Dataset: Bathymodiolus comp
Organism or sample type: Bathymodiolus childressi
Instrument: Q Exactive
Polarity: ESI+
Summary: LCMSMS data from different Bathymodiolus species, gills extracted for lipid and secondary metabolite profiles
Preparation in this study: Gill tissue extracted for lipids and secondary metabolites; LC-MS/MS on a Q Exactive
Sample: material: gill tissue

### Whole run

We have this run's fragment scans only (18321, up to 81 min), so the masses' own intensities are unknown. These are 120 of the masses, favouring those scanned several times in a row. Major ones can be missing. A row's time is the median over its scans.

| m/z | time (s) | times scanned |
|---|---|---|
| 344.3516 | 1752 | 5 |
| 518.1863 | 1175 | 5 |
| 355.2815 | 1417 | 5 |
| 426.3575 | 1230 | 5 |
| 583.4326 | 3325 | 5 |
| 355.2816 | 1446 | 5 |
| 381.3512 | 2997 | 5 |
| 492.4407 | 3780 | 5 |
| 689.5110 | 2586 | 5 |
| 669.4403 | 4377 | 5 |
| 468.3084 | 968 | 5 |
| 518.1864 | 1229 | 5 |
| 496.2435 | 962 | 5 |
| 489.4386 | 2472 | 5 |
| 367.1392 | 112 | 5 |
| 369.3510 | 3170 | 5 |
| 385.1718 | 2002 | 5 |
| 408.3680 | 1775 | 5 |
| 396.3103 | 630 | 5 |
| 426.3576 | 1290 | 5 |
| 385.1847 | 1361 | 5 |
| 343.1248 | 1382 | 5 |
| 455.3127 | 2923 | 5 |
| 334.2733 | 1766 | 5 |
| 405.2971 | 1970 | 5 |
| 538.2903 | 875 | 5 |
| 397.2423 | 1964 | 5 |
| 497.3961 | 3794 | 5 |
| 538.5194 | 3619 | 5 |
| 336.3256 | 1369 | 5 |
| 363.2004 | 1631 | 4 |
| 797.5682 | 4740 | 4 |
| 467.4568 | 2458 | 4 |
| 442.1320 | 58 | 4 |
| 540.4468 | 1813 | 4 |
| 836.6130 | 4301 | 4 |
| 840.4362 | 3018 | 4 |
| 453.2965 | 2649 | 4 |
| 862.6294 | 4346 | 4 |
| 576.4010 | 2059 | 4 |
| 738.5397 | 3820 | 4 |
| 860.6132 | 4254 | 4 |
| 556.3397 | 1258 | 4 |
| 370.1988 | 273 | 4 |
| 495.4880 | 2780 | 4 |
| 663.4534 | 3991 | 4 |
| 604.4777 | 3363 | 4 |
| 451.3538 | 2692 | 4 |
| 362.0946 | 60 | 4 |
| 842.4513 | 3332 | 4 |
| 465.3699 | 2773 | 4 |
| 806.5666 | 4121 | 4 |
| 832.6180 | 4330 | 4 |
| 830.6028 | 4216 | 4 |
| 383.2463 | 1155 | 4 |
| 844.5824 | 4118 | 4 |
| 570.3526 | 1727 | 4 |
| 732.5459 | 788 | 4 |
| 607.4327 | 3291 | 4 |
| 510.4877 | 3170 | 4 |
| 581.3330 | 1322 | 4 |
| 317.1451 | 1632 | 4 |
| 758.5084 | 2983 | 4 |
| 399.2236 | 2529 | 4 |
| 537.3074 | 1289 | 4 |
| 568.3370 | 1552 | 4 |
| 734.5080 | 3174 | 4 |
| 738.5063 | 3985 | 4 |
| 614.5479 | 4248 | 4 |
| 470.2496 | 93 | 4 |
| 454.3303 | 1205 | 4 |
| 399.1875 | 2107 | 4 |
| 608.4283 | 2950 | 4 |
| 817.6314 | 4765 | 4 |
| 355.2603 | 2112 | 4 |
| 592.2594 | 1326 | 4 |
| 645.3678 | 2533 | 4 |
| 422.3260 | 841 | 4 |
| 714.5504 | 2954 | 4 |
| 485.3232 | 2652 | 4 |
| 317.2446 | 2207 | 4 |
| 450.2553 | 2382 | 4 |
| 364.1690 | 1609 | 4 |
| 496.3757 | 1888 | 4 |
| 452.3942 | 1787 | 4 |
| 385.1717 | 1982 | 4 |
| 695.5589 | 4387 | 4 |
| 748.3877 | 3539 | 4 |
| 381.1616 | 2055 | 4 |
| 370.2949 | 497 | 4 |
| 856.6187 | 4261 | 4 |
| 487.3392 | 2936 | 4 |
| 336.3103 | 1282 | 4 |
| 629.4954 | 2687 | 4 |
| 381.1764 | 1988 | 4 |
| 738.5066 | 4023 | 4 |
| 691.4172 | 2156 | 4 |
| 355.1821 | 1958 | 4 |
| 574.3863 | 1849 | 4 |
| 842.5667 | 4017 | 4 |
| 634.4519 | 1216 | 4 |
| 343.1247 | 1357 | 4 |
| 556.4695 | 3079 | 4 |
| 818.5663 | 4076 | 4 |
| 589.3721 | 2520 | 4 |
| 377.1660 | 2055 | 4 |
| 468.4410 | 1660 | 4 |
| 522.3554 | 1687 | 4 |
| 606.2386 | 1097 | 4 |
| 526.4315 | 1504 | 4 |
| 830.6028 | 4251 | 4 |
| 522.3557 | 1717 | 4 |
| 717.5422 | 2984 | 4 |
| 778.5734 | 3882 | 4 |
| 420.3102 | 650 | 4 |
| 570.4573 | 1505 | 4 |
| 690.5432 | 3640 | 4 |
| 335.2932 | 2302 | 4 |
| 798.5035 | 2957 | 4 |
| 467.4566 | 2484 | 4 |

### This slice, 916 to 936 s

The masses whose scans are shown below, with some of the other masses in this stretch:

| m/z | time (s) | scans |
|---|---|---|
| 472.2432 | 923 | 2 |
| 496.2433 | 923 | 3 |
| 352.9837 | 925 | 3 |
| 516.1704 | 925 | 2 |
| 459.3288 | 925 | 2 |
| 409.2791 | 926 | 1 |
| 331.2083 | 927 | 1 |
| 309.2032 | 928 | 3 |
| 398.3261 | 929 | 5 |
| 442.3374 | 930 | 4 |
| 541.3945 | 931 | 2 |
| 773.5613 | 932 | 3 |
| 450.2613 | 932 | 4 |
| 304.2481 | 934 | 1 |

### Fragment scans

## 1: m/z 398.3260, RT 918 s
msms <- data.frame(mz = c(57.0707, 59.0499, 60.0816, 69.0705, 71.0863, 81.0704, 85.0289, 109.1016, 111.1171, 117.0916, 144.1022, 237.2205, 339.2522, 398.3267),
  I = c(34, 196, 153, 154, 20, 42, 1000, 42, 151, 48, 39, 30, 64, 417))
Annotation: Fragments are those of a acylcarnitine. Mass fits CAR 16:1, C23H43NO4, as [M+H]+.
Peak formulas, by exact mass:
398.3267 C23H44NO4+ precursor
117.0916 C6H13O2+
111.1171 C8H15+
109.1016 C8H13+
85.0289 C4H5O2+
81.0704 C6H9+
69.0705 C5H9+
60.0816 C3H10N+
59.0499 C3H7O+

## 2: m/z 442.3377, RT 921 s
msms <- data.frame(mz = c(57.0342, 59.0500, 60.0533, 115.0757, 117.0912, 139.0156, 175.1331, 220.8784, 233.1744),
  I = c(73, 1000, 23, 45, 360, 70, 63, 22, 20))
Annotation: [M+NH4]+ of C21H44O8: PPG (7), CC(O)COC(C)COC(C)COC(C)COC(C)COC(C)COC(C)CO, or an isomer much like it.
Structure candidates for C21H44O8 [M+NH4]+, most likely first:
PPG (7), CC(O)COC(C)COC(C)COC(C)COC(C)COC(C)COC(C)CO: 0.34
CC(O)COCC(C)OCC(C)OCC(C)OCC(C)OCC(C)OCC(C)O: 0.06
not listed: 0.60
Peak formulas, by exact mass:
175.1331 C9H19O3+
117.0912 C6H13O2+
115.0757 C6H11O2+
59.0500 C3H7O+
57.0342 C3H5O+

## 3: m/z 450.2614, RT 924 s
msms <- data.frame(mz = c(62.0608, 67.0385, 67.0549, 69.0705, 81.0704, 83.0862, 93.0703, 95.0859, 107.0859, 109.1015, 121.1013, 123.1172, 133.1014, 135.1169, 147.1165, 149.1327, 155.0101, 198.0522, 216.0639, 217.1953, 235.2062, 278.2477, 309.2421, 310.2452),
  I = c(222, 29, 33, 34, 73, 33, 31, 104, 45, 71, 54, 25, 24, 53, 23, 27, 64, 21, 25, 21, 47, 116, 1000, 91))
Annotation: Level 3: LPE 16:2 | C21H40NO7P | [M+H]+. Double-bond position and branching are not determined.
Peak formulas, by exact mass:
309.2421 C19H33O3+
278.2477 C18H32NO+
235.2062 C16H27O+
155.0101 C3H8O5P+
135.1169 C10H15+
121.1013 C9H13+
109.1015 C8H13+
107.0859 C8H11+
95.0859 C7H11+
81.0704 C6H9+
62.0608 C2H8NO+

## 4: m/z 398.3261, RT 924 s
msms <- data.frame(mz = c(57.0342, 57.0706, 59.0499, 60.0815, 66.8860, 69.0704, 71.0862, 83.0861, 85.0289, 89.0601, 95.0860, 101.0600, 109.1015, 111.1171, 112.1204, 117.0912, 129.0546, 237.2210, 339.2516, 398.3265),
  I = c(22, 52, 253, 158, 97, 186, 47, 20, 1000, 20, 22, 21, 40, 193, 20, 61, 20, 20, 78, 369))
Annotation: Lipid: CAR 16:1 (C23H43NO4, [M+H]+). The chain is known only by its carbons and double bonds.
Peak formulas, by exact mass:
398.3265 C23H44NO4+ precursor
117.0912 C6H13O2+
111.1171 C8H15+
85.0289 C4H5O2+
71.0862 C5H11+
69.0704 C5H9+
60.0815 C3H10N+
59.0499 C3H7O+
57.0706 C4H9+

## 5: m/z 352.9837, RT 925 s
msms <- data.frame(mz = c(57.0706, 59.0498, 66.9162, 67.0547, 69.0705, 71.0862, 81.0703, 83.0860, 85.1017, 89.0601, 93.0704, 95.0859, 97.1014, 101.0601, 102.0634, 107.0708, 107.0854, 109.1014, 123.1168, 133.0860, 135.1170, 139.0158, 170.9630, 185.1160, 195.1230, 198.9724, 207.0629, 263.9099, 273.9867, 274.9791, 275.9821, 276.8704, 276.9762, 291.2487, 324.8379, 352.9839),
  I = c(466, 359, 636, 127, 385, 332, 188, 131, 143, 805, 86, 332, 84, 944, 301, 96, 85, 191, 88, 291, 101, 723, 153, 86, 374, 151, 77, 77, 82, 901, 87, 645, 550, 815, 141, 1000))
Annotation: Small ions: 135.1170 C10H15+, 133.0860 C6H13O3+, 123.1168 C9H15+, 109.1014 C8H13+, 107.0854 C8H11+, 107.0708 C4H11O3+, 101.0601 C5H9O2+, 97.1014 C7H13+, 95.0859 C7H11+, 93.0704 C7H9+, 89.0601 C4H9O2+, 85.1017 C6H13+, 83.0860 C6H11+, 81.0703 C6H9+, 71.0862 C5H11+, 69.0705 C5H9+, 67.0547 C5H7+, 59.0498 C3H7O+, 57.0706 C4H9+. Often a marker: 133.0860 (polyethylene glycol unit), 89.0601 (polyethylene glycol unit); isomers are possible. No confident formula. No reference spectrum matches.

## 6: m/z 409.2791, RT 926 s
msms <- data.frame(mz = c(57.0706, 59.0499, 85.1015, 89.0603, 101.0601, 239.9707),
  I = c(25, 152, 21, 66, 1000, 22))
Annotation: Ion formula C20H41O8+; adduct and structure open.
Structure candidates for C20H40O8 [M+H]+, most likely first:
CC(=O)OCC(C)OCC(C)OCC(C)OCC(C)OCC(C)OCC(C)O (in silico): 0.11
CC(=O)OC(C)COC(C)COC(C)COC(C)COC(C)COC(C)CO (in silico): 0.08
not listed: 0.81
Peak formulas, by exact mass:
101.0601 C5H9O2+
89.0603 C4H9O2+
59.0499 C3H7O+

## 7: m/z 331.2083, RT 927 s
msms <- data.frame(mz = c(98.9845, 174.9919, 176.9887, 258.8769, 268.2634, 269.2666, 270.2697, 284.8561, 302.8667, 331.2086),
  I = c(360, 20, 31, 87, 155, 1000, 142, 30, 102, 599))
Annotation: Tentative composition C15H32NaO6+. Another ion of the same compound would help confirm this. Much of the strong signal is not assigned to this ion.

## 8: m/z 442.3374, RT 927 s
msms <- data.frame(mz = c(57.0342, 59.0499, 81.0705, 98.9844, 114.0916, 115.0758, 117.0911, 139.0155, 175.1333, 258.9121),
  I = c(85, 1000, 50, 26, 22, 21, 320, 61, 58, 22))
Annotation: [M+NH4]+ of C21H44O8: PPG (7), CC(O)COC(C)COC(C)COC(C)COC(C)COC(C)COC(C)CO, or an isomer much like it.
Structure candidates for C21H44O8 [M+NH4]+, most likely first:
PPG (7), CC(O)COC(C)COC(C)COC(C)COC(C)COC(C)COC(C)CO: 0.33
CC(O)COCC(C)OCC(C)OCC(C)OCC(C)OCC(C)OCC(C)O: 0.06
not listed: 0.61
Peak formulas, by exact mass:
175.1333 C9H19O3+
117.0911 C6H13O2+
81.0705 C6H9+
59.0499 C3H7O+
57.0342 C3H5O+

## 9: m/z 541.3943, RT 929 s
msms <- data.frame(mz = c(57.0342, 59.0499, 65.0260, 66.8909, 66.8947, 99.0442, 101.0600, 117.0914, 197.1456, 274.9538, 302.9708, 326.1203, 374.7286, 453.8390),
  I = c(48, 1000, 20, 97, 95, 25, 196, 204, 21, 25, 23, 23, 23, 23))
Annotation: Tentatively PPG (9), CC(O)COC(C)COC(C)COC(C)COC(C)COC(C)COC(C)COC(C)COC(C)CO (C27H56O10, [M+H]+).
Structure candidates for C27H56O10 [M+H]+, most likely first:
PPG (9), CC(O)COC(C)COC(C)COC(C)COC(C)COC(C)COC(C)COC(C)COC(C)CO: 0.70
not listed: 0.30
Peak formulas, by exact mass:
117.0914 C6H13O2+
101.0600 C5H9O2+
59.0499 C3H7O+
57.0342 C3H5O+

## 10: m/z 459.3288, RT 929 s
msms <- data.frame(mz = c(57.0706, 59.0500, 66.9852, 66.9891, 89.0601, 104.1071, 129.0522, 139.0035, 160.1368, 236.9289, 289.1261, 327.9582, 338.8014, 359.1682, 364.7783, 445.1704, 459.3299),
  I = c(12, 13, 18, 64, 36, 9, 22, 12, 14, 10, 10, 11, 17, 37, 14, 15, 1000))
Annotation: Tentative composition C23H48NaO7+. A better scan would help confirm this.

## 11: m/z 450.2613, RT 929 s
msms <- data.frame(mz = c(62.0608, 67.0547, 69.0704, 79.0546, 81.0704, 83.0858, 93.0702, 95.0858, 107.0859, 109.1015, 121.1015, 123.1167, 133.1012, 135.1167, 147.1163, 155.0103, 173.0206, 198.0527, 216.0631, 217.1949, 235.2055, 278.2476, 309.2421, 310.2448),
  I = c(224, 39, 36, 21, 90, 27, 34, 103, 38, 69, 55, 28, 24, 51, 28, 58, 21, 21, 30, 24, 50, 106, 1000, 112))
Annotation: LPE 16:2, C21H40NO7P, [M+H]+; lysophosphatidylethanolamine by its class-specific fragments. Double-bond position and branching are not determined.
Peak formulas, by exact mass:
278.2476 C18H32NO+
235.2055 C16H27O+
155.0103 C3H8O5P+
135.1167 C10H15+
121.1015 C9H13+
109.1015 C8H13+
95.0858 C7H11+
81.0704 C6H9+
62.0608 C2H8NO+

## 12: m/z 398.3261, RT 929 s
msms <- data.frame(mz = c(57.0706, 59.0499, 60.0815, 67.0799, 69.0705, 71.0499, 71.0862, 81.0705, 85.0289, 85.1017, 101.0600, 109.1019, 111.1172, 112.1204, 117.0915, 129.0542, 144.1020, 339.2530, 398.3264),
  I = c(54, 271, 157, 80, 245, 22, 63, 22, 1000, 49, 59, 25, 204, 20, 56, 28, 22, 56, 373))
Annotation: Level 3: CAR 16:1 | C23H43NO4 | [M+H]+. Double-bond position and branching are not determined.
Peak formulas, by exact mass:
398.3264 C23H44NO4+ precursor
339.2530 C20H35O4+ (C3H9N lost)
117.0915 C6H13O2+
111.1172 C8H15+
101.0600 C5H9O2+
85.1017 C6H13+
85.0289 C4H5O2+
71.0862 C5H11+
69.0705 C5H9+
60.0815 C3H10N+
59.0499 C3H7O+
57.0706 C4H9+

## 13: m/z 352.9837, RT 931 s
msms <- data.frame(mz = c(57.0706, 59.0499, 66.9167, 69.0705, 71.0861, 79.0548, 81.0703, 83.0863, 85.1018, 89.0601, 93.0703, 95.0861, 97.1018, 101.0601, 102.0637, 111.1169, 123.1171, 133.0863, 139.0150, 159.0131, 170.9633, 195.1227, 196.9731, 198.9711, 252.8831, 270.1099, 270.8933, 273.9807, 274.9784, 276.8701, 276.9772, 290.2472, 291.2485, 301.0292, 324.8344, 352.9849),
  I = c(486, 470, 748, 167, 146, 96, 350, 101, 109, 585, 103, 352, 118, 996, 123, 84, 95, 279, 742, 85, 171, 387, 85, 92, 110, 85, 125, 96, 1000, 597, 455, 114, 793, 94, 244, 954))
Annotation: Small ions: 133.0863 C6H13O3+, 123.1171 C9H15+, 111.1169 C8H15+, 101.0601 C5H9O2+, 97.1018 C7H13+, 95.0861 C7H11+, 93.0703 C7H9+, 89.0601 C4H9O2+, 85.1018 C6H13+, 83.0863 C6H11+, 81.0703 C6H9+, 79.0548 C6H7+, 71.0861 C5H11+, 69.0705 C5H9+. Often a marker: 133.0863 (polyethylene glycol unit), 89.0601 (polyethylene glycol unit); isomers are possible. No confident formula. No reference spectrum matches.

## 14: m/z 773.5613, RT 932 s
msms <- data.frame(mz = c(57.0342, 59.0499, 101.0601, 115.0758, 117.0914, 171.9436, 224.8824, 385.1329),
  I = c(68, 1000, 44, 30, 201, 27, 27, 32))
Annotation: [M+H]+ of C39H80O14, probably CC(O)COC(C)COC(C)COC(C)COC(C)COC(C)COC(C)COC(C)COC(C)COC(C)COC(C)COC(C)COC(C)CO.
Structure candidates for C39H80O14 [M+H]+, most likely first:
CC(O)COC(C)COC(C)COC(C)COC(C)COC(C)COC(C)COC(C)COC(C)COC(C)COC(C)COC(C)COC(C)CO: 0.77
not listed: 0.23
Peak formulas, by exact mass:
117.0914 C6H13O2+
101.0601 C5H9O2+
59.0499 C3H7O+
57.0342 C3H5O+

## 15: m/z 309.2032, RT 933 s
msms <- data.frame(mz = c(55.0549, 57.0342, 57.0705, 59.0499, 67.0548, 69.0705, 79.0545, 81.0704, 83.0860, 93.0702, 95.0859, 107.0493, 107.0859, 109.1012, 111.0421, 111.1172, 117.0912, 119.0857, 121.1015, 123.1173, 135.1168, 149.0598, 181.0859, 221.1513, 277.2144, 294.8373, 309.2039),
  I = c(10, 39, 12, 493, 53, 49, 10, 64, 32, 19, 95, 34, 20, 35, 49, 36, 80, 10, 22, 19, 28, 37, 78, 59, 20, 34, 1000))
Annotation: Ion C16H30NaO4+, likely [M+Na]+ of C16H30O4; structure open.
Structure candidates for C16H30O4 [M+Na]+, most likely first:
3-butanoyloxydodecanoic acid, CCCCCCCCCC(CC(=O)O)OC(=O)CCC: 0.15
CCCCCCCCCCC(OC(=O)CCC)C(=O)O (in silico): 0.03
not listed: 0.82
Peak formulas, by exact mass:
309.2039 C16H30NaO4+ precursor
221.1513 C12H22NaO2+ (C4H8O2 lost)
135.1168 C10H15+
121.1015 C9H13+
117.0912 C6H13O2+
111.1172 C8H15+
111.0421 C4H8NaO2+
109.1012 C8H13+
107.0859 C8H11+
107.0493 C7H7O+
95.0859 C7H11+
83.0860 C6H11+
81.0704 C6H9+
69.0705 C5H9+
67.0548 C5H7+
59.0499 C3H7O+
57.0342 C3H5O+

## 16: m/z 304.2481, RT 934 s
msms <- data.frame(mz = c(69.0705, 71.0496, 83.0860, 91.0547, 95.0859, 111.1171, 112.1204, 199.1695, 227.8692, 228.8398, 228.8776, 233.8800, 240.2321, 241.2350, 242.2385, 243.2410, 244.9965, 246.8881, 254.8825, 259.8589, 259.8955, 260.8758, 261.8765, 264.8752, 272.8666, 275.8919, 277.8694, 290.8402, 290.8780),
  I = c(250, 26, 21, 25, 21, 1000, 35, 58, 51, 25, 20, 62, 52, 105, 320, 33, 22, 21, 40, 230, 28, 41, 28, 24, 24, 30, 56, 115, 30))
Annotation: Tentatively 2,2,4-Trimethyl-1,3-pentadienol diisobutyrate, CC(C)C(=O)OCC(C)(C)C(OC(=O)C(C)C)C(C)C (C16H30O4, [M+NH4]+).
Structure candidates for C16H30O4 [M+NH4]+, most likely first:
2,2,4-Trimethyl-1,3-pentadienol diisobutyrate, CC(C)C(=O)OCC(C)(C)C(OC(=O)C(C)C)C(C)C: 0.69
(3-butanoyloxy-2,2,4-trimethylpentyl) butanoate, CCCC(=O)OCC(C)(C)C(OC(=O)CCC)C(C)C: 0.05
not listed: 0.26
Peak formulas, by exact mass:
240.2321 C15H30NO+ (CH2O2 + H2O lost)
199.1695 C12H23O2+
111.1171 C8H15+
69.0705 C5H9+

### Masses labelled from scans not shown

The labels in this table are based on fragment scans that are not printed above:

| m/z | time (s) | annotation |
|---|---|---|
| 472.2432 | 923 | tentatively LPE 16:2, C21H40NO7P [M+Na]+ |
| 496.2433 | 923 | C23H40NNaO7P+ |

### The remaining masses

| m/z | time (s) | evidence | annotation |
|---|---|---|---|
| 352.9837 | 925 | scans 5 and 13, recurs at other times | unknown (perhaps background, or a peak's tail) |
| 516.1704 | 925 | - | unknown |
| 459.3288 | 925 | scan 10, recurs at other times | tentatively C23H48NaO7+ (perhaps background, or a peak's tail) |
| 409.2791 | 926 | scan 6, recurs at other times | C20H41O8+ (perhaps background, or a peak's tail) |
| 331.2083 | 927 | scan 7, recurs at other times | tentatively C15H32NaO6+ (the spectrum may be mixed) (perhaps background, or a peak's tail) |
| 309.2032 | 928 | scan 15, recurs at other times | probably C16H30O4 [M+Na]+ (perhaps background, or a peak's tail) |
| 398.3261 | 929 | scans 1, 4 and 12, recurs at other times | CAR 16:1, C23H43NO4 [M+H]+ (perhaps background, or a peak's tail) |
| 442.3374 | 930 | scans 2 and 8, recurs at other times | PPG (7) or an isomer, C21H44O8 [M+NH4]+, usually a lab contaminant (perhaps background, or a peak's tail) |
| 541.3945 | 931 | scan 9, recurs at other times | tentatively PPG (9), C27H56O10 [M+H]+, usually a lab contaminant (perhaps background, or a peak's tail) |
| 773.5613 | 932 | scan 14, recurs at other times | likely CC(O)COC(C)COC(C)COC(C)COC(C)COC(C)COC(C)COC(C)COC(C)COC(C)COC(C)COC(C)COC(C)CO, C39H80O14 [M+H]+, usually a lab contaminant (perhaps background, or a peak's tail) |
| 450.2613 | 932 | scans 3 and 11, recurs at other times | LPE 16:2, C21H40NO7P [M+H]+ (perhaps background, or a peak's tail) |
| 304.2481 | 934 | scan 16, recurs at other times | tentatively 2,2,4-Trimethyl-1,3-pentadienol diisobutyrate, C16H30O4 [M+NH4]+, usually a lab contaminant (perhaps background, or a peak's tail) |